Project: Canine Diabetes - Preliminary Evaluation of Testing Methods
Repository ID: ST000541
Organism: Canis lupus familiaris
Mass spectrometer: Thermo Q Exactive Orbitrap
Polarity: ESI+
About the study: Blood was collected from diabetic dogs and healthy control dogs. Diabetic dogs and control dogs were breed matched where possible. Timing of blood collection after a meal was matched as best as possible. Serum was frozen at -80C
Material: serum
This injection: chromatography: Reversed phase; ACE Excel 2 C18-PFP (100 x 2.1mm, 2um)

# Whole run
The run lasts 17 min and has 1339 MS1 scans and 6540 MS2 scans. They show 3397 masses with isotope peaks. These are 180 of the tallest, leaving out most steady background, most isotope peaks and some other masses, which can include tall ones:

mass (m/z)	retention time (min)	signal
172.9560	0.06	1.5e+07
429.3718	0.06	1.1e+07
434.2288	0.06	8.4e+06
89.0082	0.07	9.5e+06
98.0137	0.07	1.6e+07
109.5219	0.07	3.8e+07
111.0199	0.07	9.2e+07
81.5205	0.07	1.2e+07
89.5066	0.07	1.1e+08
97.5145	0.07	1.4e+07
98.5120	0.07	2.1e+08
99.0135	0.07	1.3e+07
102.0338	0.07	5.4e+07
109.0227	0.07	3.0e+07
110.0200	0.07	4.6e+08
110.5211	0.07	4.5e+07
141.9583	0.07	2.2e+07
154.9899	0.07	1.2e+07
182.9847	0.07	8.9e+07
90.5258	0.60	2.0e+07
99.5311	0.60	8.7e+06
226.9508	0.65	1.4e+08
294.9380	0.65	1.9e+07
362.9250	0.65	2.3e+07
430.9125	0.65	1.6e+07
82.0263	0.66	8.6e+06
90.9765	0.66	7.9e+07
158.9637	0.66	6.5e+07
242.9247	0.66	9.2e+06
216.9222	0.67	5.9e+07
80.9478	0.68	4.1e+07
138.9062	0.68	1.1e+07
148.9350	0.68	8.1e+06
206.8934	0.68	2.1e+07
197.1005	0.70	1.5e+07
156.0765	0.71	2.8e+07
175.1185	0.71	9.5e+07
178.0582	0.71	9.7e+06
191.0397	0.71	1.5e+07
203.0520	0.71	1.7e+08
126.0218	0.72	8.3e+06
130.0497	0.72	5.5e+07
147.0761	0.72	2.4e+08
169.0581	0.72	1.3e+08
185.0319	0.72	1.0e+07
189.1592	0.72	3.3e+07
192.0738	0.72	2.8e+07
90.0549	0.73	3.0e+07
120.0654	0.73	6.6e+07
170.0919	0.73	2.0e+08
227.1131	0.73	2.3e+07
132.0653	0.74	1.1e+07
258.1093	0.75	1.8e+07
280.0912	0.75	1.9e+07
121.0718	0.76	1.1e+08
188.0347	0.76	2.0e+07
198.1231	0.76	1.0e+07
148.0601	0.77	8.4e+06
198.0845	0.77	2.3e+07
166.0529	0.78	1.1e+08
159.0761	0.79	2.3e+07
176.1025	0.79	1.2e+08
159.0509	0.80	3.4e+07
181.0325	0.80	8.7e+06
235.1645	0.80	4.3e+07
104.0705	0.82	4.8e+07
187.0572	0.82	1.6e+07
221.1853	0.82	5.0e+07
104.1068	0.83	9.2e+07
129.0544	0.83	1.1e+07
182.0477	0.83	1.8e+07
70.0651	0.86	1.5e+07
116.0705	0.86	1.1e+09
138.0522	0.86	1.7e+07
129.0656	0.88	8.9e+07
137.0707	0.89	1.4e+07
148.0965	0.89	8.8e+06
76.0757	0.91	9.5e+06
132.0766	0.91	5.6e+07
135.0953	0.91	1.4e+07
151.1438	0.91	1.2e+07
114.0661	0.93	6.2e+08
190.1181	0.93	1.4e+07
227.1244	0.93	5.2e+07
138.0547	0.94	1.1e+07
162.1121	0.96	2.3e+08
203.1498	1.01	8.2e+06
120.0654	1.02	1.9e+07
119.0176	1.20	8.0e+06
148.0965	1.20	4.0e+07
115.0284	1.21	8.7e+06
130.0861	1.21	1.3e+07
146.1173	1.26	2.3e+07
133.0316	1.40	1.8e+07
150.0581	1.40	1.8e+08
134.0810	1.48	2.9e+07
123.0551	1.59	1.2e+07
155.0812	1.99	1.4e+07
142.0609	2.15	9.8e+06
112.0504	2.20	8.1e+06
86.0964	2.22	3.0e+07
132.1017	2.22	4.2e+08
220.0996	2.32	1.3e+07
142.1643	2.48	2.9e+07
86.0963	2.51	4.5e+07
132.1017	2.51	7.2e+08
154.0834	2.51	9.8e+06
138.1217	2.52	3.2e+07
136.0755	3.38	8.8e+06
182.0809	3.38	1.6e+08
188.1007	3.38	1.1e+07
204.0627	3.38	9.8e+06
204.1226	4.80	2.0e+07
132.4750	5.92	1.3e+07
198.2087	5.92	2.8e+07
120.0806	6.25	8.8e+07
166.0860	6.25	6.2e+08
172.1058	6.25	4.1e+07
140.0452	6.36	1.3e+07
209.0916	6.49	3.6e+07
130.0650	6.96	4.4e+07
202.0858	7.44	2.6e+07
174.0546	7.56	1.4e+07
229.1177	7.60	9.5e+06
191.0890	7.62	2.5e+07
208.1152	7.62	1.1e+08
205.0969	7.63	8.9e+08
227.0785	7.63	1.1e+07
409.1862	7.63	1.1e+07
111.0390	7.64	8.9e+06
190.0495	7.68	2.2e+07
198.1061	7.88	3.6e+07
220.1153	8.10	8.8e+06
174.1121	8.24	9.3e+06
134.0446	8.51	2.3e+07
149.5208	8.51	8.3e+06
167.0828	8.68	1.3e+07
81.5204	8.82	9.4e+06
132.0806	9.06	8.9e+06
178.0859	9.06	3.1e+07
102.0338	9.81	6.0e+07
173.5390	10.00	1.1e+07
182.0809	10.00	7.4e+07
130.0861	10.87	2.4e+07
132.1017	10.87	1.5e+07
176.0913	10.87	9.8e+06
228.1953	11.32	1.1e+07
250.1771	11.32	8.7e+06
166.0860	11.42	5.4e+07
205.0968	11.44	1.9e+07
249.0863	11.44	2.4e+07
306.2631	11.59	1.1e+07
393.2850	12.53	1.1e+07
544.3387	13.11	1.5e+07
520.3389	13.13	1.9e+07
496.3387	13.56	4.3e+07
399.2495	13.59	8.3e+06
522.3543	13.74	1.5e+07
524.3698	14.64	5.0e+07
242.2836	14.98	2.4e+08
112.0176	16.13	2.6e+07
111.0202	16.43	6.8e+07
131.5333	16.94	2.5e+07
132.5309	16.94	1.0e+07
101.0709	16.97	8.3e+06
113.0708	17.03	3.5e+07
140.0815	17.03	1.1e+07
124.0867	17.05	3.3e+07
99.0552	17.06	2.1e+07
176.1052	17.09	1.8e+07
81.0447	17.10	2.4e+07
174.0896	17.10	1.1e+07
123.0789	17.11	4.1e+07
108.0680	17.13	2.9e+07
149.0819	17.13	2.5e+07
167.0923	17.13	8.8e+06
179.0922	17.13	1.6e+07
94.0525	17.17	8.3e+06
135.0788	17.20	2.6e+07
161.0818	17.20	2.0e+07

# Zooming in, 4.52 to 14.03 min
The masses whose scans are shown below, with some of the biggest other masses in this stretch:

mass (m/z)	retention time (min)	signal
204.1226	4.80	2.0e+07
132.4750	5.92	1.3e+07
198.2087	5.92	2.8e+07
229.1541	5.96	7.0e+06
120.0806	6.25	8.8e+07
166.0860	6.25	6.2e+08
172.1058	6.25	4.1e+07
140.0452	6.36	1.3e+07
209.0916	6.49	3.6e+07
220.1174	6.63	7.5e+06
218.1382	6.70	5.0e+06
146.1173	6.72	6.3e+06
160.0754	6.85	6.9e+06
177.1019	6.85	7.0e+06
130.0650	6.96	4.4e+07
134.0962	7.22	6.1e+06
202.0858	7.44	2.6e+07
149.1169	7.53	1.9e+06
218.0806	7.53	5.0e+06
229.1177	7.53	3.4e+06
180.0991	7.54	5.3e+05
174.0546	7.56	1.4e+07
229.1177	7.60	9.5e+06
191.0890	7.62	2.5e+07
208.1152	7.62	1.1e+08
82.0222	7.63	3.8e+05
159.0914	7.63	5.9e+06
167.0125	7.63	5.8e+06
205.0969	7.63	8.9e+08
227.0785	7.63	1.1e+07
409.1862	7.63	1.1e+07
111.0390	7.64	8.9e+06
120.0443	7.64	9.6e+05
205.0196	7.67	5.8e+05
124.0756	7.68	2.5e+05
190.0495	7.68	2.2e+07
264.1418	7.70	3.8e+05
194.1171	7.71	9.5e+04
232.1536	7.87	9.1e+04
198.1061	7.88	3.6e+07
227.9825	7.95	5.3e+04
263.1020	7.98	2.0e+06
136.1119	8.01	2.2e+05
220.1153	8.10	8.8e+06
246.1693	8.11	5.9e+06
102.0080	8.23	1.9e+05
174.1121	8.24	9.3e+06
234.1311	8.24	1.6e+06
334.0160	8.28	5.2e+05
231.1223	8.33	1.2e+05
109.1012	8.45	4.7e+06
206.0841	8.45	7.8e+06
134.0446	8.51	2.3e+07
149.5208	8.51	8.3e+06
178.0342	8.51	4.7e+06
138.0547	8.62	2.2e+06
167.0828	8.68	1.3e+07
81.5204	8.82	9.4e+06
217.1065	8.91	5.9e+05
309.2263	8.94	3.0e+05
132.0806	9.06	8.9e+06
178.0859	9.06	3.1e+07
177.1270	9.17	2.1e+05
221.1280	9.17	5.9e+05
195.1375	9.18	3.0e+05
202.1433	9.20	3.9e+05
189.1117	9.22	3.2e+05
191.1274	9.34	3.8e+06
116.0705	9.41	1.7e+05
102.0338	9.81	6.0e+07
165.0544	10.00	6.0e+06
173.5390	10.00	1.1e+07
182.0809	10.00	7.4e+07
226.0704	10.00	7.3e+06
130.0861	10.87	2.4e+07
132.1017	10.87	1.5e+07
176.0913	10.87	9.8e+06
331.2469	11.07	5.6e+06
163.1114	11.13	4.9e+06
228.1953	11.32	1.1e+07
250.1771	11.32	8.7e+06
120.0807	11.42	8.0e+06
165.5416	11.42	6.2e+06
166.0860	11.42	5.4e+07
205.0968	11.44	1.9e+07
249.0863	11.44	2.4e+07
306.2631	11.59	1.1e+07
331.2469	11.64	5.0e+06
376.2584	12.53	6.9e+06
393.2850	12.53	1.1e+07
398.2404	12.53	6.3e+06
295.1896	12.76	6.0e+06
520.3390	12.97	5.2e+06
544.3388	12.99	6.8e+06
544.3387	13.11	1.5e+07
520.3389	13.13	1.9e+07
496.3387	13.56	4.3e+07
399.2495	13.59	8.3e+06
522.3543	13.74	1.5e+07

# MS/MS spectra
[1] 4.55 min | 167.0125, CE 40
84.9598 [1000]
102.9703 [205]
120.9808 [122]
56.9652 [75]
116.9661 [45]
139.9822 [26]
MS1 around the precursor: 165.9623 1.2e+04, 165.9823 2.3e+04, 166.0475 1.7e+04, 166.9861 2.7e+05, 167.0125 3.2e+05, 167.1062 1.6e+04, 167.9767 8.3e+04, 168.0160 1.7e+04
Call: Reads as inorganic or metal-containing ion.

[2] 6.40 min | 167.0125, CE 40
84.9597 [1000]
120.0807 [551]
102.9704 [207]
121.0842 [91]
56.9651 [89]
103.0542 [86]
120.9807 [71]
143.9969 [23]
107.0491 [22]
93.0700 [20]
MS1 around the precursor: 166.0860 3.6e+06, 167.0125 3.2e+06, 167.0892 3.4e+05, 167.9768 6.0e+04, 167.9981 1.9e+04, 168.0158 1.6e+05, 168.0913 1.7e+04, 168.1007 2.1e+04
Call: Likely calcium adduct ion: CaC5H7N2O2+.

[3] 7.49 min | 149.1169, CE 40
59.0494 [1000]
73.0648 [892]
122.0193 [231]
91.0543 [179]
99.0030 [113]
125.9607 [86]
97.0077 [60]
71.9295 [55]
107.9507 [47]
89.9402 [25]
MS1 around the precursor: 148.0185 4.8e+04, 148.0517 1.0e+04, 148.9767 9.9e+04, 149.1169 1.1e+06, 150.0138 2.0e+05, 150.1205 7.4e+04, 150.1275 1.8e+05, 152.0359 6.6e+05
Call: C7H17O3+; most likely C7H16O3 as [M+H]+. No structure assigned. Likely class: Organooxygen compounds.
Peak assignments: 59.0494 = C3H7O+ (C4H10O2 lost); 73.0648 = C4H9O+ (C3H8O2 lost)

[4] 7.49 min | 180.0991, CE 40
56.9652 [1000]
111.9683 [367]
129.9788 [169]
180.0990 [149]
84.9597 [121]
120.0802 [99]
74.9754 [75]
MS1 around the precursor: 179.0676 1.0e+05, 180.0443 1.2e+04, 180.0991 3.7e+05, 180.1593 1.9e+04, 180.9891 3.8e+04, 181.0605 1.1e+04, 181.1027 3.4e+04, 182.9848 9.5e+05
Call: Composition C8H15NNaO2+; not identified further. This ion alone may not settle the call. Some main peaks are unassigned, so the spectrum may be mixed.

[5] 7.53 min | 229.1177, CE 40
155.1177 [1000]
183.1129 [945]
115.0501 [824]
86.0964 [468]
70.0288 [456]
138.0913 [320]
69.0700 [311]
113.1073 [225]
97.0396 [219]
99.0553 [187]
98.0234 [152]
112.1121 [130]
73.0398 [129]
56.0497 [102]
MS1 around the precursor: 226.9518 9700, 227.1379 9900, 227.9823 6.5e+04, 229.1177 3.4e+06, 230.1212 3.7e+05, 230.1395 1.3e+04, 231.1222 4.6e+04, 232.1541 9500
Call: C10H17N2O4+; most likely C10H16N2O4 as [M+H]+. No structure assigned. Likely class: Carboxylic acids and derivatives.
Peak assignments: 56.0497 = C3H6N+; 69.0700 = C5H9+; 70.0288 = C3H4NO+; 73.0398 = C2H5N2O+; 86.0964 = C5H12N+; 97.0396 = C4H5N2O+; 98.0234 = C4H4NO2+; 99.0553 = C4H7N2O+; 112.1121 = C7H14N+; 113.1073 = C6H13N2+; 115.0501 = C4H7N2O2+; 138.0913 = C8H12NO+ (C2H5NO3 lost); 155.1177 = C8H15N2O+ (C2H2O3 lost); 183.1129 = C9H15N2O2+ (CH2O2 lost)

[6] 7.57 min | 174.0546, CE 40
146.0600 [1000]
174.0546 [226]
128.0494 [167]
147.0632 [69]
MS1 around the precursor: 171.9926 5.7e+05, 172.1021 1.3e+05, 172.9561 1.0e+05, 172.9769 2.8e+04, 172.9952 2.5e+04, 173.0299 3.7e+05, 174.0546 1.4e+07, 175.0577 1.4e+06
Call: C10H8NO2+; most likely C10H7NO2 as [M+H]+. No structure assigned.
Peak assignments: 128.0494 = C9H6N+ (CH2O2 lost); 146.0600 = C9H8NO+ (CO lost); 174.0546 = C10H8NO2+ (precursor)
Structure candidates for C10H7NO2 [M+H]+, most likely first: 0.47 2-quinolinecarboxylic acid, O=C(O)c1ccc2ccccc2n1; 0.53 not listed

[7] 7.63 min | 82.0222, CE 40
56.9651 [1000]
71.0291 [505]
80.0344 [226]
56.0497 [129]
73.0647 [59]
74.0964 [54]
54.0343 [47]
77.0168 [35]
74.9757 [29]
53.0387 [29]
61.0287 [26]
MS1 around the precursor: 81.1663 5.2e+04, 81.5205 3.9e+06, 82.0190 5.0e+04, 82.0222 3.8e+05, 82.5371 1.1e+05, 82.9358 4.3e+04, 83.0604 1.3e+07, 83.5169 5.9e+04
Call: Not annotated. The spectrum may be mixed.

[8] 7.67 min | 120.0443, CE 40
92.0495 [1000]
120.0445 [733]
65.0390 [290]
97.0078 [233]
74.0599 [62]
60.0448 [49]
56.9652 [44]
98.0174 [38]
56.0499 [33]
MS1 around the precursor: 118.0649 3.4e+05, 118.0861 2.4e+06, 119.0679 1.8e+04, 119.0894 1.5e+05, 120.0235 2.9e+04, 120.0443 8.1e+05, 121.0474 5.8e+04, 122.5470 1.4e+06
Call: Composition C7H6NO+; not identified further.
Peak assignments: 65.0390 = C5H5+ (C2HNO lost); 92.0495 = C6H6N+ (CO lost); 120.0445 = C7H6NO+ (precursor)

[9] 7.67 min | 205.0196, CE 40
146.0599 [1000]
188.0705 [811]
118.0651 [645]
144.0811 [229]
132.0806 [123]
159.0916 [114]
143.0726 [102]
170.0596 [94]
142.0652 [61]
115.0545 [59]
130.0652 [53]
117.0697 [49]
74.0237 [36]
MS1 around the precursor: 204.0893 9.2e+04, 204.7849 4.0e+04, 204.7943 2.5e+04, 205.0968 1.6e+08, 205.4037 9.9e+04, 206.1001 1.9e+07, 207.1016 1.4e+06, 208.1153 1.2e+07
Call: Unknown. The spectrum may be mixed.

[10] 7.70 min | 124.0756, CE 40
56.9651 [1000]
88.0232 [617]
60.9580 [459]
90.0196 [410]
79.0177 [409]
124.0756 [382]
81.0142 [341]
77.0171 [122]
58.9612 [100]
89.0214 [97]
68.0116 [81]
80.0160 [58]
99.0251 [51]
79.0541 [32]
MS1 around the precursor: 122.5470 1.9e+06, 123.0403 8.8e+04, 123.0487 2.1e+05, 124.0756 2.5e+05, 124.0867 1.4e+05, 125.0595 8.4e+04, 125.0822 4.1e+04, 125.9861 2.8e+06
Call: Best ion formula, uncertain: C7H10NO+. This spectrum alone may not be enough to confirm it. Some main peaks are unassigned, so the spectrum may be mixed.

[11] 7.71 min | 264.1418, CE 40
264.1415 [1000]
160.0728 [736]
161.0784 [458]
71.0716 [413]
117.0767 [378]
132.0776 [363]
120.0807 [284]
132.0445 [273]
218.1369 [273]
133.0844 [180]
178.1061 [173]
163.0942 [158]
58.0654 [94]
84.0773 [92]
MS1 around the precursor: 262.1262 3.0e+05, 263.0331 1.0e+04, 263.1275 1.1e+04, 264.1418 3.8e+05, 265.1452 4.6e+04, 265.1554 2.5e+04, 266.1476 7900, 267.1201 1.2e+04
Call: Losses from the precursor: CH2O2 to 218.1369.

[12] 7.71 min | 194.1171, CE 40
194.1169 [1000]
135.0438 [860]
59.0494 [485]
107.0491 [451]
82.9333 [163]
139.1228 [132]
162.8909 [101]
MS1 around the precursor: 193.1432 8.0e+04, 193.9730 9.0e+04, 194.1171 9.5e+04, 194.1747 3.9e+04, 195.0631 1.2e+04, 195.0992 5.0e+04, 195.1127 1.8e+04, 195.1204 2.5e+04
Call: Composition C11H16NO2+; not identified further.
Peak assignments: 59.0494 = C3H7O+; 107.0491 = C7H7O+ (C4H9NO lost); 135.0438 = C8H7O2+ (C3H9N lost); 194.1169 = C11H16NO2+ (precursor)

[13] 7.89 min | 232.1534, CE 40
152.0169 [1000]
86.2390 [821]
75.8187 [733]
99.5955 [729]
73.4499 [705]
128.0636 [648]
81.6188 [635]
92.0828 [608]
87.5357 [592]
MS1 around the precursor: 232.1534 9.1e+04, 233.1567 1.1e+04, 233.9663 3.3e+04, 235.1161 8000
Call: Best ion formula, uncertain: C11H22NO4+. Some main peaks are unassigned, so the spectrum may be mixed.

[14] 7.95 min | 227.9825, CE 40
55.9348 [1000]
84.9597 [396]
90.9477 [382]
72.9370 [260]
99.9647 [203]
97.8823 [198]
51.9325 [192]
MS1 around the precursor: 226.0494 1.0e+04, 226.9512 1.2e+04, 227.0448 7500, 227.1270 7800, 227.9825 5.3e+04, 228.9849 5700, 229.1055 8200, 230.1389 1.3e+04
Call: Reads as inorganic or metal-containing ion.

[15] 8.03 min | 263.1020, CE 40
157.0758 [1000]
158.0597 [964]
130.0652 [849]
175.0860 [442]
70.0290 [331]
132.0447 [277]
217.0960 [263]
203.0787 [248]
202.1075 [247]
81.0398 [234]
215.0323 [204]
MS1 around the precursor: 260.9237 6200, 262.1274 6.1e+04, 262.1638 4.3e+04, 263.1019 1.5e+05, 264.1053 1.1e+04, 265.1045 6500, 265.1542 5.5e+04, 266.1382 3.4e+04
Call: C13H15N2O4+; most likely C13H14N2O4 as [M+H]+. No structure assigned. Likely class: Indoles and derivatives.
Peak assignments: 70.0290 = C3H4NO+; 130.0652 = C9H8N+; 132.0447 = C8H6NO+; 157.0758 = C10H9N2+; 158.0597 = C10H8NO+; 175.0860 = C10H11N2O+ (C3H4O3 lost)
Structure candidates for C13H14N2O4 [M+H]+, most likely first: 0.40 CC(=O)N1C(C(=O)O)CC2(O)c3ccccc3NC12; 0.16 2-acetamido-3-(2-oxo-1,3-dihydroindol-3-yl)propanoic acid, CC(=O)NC(CC1C(=O)Nc2ccccc21)C(=O)O; 0.44 not listed

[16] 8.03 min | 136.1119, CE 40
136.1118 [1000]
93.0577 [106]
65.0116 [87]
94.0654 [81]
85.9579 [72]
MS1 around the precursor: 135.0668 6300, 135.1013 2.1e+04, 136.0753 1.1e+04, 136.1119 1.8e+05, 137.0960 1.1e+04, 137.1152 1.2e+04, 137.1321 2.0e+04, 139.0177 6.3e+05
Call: Composition C9H14N+; not identified further.
Peak assignments: 93.0577 = C6H7N+•; 94.0654 = C6H8N+ (C3H6 lost); 136.1118 = C9H14N+ (precursor)

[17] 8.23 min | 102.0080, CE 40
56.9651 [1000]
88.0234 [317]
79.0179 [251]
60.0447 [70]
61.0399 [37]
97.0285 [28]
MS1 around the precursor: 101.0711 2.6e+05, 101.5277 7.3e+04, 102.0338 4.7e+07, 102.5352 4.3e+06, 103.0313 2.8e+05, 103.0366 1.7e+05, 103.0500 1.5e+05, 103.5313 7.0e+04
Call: Unknown. The spectrum may be mixed.

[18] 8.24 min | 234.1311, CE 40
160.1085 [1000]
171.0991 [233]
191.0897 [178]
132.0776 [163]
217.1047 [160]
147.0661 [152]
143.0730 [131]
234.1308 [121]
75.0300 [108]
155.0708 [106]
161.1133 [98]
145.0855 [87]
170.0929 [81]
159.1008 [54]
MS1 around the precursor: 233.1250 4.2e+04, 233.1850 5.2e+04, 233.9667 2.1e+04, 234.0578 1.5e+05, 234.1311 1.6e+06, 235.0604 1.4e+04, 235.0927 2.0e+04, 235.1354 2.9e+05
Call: Losses from the precursor: NH3 to 217.1047.

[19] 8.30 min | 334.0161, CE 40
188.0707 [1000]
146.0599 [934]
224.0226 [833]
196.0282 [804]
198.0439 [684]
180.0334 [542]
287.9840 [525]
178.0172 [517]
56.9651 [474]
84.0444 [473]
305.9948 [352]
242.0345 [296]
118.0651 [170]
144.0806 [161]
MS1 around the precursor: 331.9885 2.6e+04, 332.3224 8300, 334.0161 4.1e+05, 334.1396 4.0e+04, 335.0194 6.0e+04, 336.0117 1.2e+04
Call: Not annotated.

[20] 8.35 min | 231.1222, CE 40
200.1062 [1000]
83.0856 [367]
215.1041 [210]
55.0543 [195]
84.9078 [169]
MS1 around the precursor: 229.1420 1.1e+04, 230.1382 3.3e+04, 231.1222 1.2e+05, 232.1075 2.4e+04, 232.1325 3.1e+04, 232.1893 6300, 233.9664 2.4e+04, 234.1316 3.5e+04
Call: No annotation.

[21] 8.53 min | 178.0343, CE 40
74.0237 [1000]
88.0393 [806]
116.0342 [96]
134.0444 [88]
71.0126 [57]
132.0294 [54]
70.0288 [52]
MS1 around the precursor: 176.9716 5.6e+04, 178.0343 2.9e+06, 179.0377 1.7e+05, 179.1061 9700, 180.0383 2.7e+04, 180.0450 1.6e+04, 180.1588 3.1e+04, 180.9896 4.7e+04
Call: Composition C5H8NO6+; not identified further.
Peak assignments: 70.0288 = C3H4NO+; 71.0126 = C3H3O2+; 74.0237 = C2H4NO2+; 88.0393 = C3H6NO2+ (C2H2O4 lost); 116.0342 = C4H6NO3+ (CH2O3 lost); 132.0294 = C4H6NO4+ (CH2O2 lost); 134.0444 = C4H8NO4+ (CO2 lost)

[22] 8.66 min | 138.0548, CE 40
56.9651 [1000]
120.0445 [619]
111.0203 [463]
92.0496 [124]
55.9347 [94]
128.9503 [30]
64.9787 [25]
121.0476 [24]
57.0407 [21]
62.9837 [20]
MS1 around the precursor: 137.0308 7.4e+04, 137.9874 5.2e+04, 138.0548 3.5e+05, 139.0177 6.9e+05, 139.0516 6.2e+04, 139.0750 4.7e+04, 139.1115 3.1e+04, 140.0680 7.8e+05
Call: Composition C7H8NO2+; not identified further. Some main peaks are unassigned, so the spectrum may be mixed.

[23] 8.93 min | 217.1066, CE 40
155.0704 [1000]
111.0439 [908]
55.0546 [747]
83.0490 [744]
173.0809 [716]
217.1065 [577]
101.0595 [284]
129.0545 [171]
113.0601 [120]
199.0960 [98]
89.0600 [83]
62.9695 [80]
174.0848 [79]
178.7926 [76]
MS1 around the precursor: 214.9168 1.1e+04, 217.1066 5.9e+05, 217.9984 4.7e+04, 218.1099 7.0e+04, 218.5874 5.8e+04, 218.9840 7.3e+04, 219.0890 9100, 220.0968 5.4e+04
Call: C10H17O5+; most likely C10H16O5 as [M+H]+. No structure assigned.
Peak assignments: 55.0546 = C4H7+; 83.0490 = C5H7O+; 89.0600 = C4H9O2+; 101.0595 = C5H9O2+; 111.0439 = C6H7O2+; 113.0601 = C6H9O2+; 129.0545 = C6H9O3+ (C4H8O2 lost); 155.0704 = C8H11O3+ (C2H6O2 lost); 173.0809 = C8H13O4+ (C2H4O lost); 199.0960 = C10H15O4+ (H2O lost); 217.1065 = C10H17O5+ (precursor)

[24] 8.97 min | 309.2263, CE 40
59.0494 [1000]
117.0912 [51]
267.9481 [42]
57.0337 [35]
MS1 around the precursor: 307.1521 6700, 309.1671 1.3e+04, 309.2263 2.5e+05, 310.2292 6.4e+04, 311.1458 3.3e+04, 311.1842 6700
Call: C15H33O6+; most likely C15H32O6 as [M+H]+. No structure assigned.
Peak assignments: 59.0494 = C3H7O+; 117.0912 = C6H13O2+
Structure candidates for C15H32O6 [M+H]+, most likely first: 0.28 PPG (5), CC(O)COC(C)COC(C)COC(C)COC(C)CO; 0.08 CC(O)COCC(C)OC(C)COCC(C)OC(C)CO; 0.04 CC(O)COC(C)COCC(C)OCC(C)OCC(C)O; 0.03 OCCCOCCCOCCCOCCCOCCCO; 0.57 not listed

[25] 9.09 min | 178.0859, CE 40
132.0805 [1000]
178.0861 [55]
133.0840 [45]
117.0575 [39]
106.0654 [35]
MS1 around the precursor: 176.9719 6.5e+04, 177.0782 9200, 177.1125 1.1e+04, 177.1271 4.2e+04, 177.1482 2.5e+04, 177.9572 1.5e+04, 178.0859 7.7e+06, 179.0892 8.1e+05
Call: C10H12NO2+; most likely C10H11NO2 as [M+H]+. No structure assigned.
Peak assignments: 132.0805 = C9H10N+ (CH2O2 lost); 178.0861 = C10H12NO2+ (precursor)
Structure candidates for C10H11NO2 [M+H]+, most likely first: 0.44 1,2,3,4-tetrahydroquinoline-2-carboxylic acid, O=C(O)C1CCc2ccccc2N1; 0.04 1,2,3,4-tetrahydroquinolin-2-yl formate, O=COC1CCc2ccccc2N1; 0.52 not listed

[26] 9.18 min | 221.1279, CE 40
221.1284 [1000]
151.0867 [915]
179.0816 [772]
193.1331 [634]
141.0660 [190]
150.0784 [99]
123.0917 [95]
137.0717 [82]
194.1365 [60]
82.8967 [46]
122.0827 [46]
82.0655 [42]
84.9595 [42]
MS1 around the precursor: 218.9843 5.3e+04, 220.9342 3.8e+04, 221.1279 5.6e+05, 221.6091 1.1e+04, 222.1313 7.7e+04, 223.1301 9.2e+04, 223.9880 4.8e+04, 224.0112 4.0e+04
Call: C12H17N2O2+; most likely C12H16N2O2 as [M+H]+. No structure assigned.
Peak assignments: 82.0655 = C5H8N+; 123.0917 = C7H11N2+ (C5H6O2 lost); 137.0717 = C7H9N2O+ (C5H8O lost); 141.0660 = C6H9N2O2+ (C6H8 lost); 150.0784 = C8H10N2O+•; 151.0867 = C8H11N2O+ (C4H6O lost); 179.0816 = C9H11N2O2+ (C3H6 lost); 193.1331 = C11H17N2O+ (CO lost); 221.1284 = C12H17N2O2+ (precursor)
Structure candidates for C12H16N2O2 [M+H]+, most likely first: 0.07 Cc1c(C)n2c(C(C)C)c(C)c(=O)n2c1=O; 0.05 CC1=C(C)C2=NC(=O)C(C)(C(C)C)N2C1=O; 0.04 CC=CC=c1[nH]c(=O)c(=CC(C)C)[nH]c1=O; 0.03 CC(C)Cc1ncc2n(c1=O)C(C=O)CC2 (in silico); 0.81 not listed

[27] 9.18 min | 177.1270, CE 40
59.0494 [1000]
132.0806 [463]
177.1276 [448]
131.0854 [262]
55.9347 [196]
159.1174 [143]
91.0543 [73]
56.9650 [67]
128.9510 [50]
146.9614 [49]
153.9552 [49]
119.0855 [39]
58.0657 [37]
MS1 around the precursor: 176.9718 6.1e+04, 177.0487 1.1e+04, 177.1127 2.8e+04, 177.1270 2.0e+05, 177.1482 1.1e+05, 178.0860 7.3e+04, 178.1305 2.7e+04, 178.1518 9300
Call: Composition C12H17O+; not identified further.
Peak assignments: 59.0494 = C3H7O+; 91.0543 = C7H7+ (C5H10O lost); 131.0854 = C10H11+ (C2H6O lost); 159.1174 = C12H15+ (H2O lost); 177.1276 = C12H17O+ (precursor)

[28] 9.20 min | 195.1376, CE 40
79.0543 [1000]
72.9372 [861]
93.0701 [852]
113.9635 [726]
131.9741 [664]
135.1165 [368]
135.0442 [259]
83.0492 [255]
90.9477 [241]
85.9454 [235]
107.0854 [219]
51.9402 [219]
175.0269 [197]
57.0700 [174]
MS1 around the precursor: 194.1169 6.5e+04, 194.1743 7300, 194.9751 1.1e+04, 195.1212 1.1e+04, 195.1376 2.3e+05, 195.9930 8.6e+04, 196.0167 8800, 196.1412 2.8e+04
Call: Composition C12H19O2+; not identified further. Some main peaks are unassigned, so the spectrum may be mixed.

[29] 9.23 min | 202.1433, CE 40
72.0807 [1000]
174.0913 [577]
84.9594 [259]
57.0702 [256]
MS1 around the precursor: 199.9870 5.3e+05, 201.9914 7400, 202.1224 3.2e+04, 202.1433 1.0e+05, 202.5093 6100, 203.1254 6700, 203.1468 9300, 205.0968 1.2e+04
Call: Composition C10H20NO3+; not identified further.
Peak assignments: 57.0702 = C4H9+; 72.0807 = C4H10N+

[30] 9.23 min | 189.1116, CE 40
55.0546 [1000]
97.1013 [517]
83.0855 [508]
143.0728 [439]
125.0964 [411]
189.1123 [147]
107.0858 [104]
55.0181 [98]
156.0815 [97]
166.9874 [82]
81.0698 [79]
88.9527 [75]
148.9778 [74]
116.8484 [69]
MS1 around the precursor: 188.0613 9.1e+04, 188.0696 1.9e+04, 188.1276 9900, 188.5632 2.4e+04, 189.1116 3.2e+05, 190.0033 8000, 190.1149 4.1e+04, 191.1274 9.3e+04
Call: C9H17O4+; most likely C9H16O4 as [M+H]+. No structure assigned.
Peak assignments: 55.0181 = C3H3O+; 55.0546 = C4H7+; 81.0698 = C6H9+; 83.0855 = C6H11+; 97.1013 = C7H13+ (C2H4O4 lost); 107.0858 = C8H11+; 125.0964 = C8H13O+ (CH2O2 + H2O lost); 189.1123 = C9H17O4+ (precursor)
Structure candidates for C9H16O4 [M+H]+, most likely first: 0.15 Azelaic acid, O=C(O)CCCCCCCC(=O)O; 0.85 not listed

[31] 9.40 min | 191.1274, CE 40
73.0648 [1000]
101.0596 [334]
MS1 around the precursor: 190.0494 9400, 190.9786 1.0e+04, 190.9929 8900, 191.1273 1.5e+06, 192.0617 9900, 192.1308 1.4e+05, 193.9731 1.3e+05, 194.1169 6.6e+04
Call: C9H19O4+; most likely C9H18O4 as [M+H]+. No structure assigned.
Peak assignments: 73.0648 = C4H9O+; 101.0596 = C5H9O2+ (C4H10O2 lost)
Structure candidates for C9H18O4 [M+H]+, most likely first: 0.43 1-(1-methoxypropan-2-yloxy)propan-2-yl acetate, COCC(C)OCC(C)OC(C)=O; 0.06 2-(1-methoxypropan-2-yloxy)propyl acetate, COCC(C)OC(C)COC(C)=O; 0.04 2-(2-methoxypropoxy)propyl acetate, COC(C)COC(C)COC(C)=O; 0.47 not listed

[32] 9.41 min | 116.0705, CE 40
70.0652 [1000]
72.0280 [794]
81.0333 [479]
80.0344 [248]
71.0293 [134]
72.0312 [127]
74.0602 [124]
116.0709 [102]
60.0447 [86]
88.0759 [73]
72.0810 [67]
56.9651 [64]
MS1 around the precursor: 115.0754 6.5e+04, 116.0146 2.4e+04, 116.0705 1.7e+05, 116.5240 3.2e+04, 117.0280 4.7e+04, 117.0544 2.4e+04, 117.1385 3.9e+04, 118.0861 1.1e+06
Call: [M+H]+ of C5H9NO2; probably Proline, O=C(O)C1CCCN1 or a near isomer.
Peak assignments: 60.0447 = C2H6NO+ (C3H4O lost); 70.0652 = C4H8N+ (CH2O2 lost); 72.0810 = C4H10N+ (CO2 lost); 74.0602 = C3H8NO+ (C2H2O lost); 81.0333 = C5H5O+ (H2O + NH3 lost); 88.0759 = C4H10NO+ (CO lost); 116.0709 = C5H10NO2+ (precursor)
Structure candidates for C5H9NO2 [M+H]+, most likely first: 0.42 Proline, O=C(O)C1CCCN1; 0.58 not listed

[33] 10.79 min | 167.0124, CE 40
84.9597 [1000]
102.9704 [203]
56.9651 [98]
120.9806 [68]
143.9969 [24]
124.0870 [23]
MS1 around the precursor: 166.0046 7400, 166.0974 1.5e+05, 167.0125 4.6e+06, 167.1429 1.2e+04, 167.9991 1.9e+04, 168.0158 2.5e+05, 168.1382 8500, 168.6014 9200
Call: Reads as inorganic or metal-containing ion.

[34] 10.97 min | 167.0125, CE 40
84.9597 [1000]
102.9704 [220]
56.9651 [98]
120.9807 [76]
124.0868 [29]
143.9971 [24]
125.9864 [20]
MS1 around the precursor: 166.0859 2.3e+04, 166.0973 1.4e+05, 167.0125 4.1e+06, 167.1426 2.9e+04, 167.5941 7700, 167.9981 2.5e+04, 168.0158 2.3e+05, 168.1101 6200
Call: Reads as inorganic or metal-containing ion.

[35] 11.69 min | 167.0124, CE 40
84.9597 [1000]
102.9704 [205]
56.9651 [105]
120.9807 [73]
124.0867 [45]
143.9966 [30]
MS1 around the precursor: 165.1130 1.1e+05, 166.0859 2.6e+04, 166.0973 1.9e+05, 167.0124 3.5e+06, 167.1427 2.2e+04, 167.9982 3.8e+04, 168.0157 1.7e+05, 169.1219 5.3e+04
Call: Reads as inorganic or metal-containing ion.

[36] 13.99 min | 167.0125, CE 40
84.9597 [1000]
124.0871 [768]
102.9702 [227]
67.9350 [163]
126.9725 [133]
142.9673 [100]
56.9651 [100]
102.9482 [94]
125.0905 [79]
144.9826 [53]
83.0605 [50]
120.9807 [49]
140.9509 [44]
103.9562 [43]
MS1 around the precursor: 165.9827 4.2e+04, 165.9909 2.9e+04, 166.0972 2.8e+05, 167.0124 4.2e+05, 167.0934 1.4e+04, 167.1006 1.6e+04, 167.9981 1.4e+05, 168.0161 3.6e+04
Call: Reads as inorganic or metal-containing ion.

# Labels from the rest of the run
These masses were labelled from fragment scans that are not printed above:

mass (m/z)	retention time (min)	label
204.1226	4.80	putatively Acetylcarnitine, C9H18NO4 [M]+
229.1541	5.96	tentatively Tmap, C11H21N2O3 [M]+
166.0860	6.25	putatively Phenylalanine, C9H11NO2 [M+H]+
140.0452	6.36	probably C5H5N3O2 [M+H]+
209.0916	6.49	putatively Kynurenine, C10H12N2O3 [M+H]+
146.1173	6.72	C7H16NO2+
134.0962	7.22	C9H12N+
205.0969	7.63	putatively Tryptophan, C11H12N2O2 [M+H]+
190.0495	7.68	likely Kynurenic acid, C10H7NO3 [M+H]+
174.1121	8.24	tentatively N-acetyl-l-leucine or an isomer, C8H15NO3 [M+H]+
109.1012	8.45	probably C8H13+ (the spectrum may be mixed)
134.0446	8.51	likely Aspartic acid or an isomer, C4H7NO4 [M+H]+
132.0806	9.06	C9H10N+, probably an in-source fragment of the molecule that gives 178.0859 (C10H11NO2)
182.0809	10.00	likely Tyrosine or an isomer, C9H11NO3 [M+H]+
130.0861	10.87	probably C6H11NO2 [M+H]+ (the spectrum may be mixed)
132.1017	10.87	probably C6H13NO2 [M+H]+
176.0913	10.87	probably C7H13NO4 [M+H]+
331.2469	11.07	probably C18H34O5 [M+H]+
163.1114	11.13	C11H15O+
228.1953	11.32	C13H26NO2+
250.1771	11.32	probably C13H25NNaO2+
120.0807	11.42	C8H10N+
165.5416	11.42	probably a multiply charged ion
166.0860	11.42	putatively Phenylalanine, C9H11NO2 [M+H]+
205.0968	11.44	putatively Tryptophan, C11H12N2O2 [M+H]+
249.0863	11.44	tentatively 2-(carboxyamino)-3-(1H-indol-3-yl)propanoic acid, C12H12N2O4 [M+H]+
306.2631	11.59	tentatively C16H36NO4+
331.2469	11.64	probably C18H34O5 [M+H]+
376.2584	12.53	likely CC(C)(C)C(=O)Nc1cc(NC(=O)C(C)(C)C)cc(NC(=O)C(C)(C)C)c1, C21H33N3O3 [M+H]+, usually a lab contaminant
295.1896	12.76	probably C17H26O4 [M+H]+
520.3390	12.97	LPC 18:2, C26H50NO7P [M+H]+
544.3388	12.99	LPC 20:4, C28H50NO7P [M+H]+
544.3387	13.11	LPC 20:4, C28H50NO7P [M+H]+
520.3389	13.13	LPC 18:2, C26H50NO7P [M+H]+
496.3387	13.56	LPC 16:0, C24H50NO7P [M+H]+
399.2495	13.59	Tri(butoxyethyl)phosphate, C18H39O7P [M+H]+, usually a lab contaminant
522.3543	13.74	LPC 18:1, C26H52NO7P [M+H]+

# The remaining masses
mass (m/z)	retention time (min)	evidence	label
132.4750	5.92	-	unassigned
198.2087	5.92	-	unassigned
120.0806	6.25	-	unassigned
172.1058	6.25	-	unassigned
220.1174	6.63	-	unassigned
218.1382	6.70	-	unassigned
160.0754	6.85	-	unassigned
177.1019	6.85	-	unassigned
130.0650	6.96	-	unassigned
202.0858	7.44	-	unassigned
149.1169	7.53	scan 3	probably C7H16O3 [M+H]+
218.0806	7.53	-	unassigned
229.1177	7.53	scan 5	probably C10H16N2O4 [M+H]+
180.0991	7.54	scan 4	probably C8H15NNaO2+ (the spectrum may be mixed)
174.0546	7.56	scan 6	probably C10H7NO2 [M+H]+
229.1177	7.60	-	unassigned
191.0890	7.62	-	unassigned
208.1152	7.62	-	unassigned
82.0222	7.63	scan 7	unassigned
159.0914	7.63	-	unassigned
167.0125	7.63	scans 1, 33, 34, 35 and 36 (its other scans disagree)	probably an inorganic or metal-containing ion
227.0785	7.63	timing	probably [M+Na]+ of the molecule that gives 205.0969 (putatively Tryptophan)
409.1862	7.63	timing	probably [2M+H]+ of the molecule that gives 205.0969 (putatively Tryptophan)
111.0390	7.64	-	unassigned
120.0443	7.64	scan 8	C7H6NO+
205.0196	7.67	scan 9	unassigned
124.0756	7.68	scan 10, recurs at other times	tentatively C7H10NO+ (the spectrum may be mixed) (perhaps background, or a peak's tail)
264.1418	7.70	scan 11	unassigned
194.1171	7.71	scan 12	C11H16NO2+
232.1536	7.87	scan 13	tentatively C11H22NO4+ (the spectrum may be mixed)
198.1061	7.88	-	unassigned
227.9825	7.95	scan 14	probably an inorganic or metal-containing ion
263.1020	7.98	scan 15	probably C13H14N2O4 [M+H]+
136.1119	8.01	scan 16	C9H14N+
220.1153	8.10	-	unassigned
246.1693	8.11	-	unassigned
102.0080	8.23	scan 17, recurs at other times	unassigned (perhaps background, or a peak's tail)
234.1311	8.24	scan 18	unassigned
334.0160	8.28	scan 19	unassigned
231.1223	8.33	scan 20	unassigned
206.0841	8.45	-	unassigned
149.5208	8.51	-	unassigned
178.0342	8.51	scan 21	C5H8NO6+
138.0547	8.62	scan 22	probably C7H8NO2+ (the spectrum may be mixed)
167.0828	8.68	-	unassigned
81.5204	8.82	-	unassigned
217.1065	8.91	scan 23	probably C10H16O5 [M+H]+
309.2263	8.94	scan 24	probably C15H32O6 [M+H]+
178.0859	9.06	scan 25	probably C10H11NO2 [M+H]+
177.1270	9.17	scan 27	C12H17O+
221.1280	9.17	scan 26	probably C12H16N2O2 [M+H]+
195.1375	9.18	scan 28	probably C12H19O2+ (the spectrum may be mixed)
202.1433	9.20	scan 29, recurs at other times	C10H20NO3+ (perhaps background, or a peak's tail)
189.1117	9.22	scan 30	probably C9H16O4 [M+H]+
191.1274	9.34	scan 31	probably C9H18O4 [M+H]+
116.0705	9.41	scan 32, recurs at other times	likely Proline or an isomer, C5H9NO2 [M+H]+ (perhaps background, or a peak's tail)
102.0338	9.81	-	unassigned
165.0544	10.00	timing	probably [M+H-NH3]+ of the molecule that gives 182.0809 (likely Tyrosine or an isomer)
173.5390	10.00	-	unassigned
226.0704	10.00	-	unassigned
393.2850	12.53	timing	probably [M+NH4]+ of the molecule that gives 376.2584 (C21H33N3O3), usually a lab contaminant
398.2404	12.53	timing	probably [M+Na]+ of the molecule that gives 376.2584 (C21H33N3O3), usually a lab contaminant

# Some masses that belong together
- At 7.63 min, 3 masses probably come from one molecule, putatively Tryptophan (C11H12N2O2): 205.0969 [M+H]+, 227.0785 [M+Na]+ and 409.1862 [2M+H]+.
- At 9.06 min, 2 masses probably come from one molecule, C10H11NO2: 178.0859 [M+H]+ and 132.0806 fragment.
- At 10.00 min, 2 masses probably come from one molecule, likely Tyrosine or an isomer (C9H11NO3): 182.0809 [M+H]+ and 165.0544 [M+H-NH3]+.
- At 12.53 min, 3 masses probably come from one molecule, likely CC(C)(C)C(=O)Nc1cc(NC(=O)C(C)(C)C)cc(NC(=O)C(C)(C)C)c1 (C21H33N3O3), usually a lab contaminant: 376.2584 [M+H]+, 398.2404 [M+Na]+ and 393.2850 [M+NH4]+.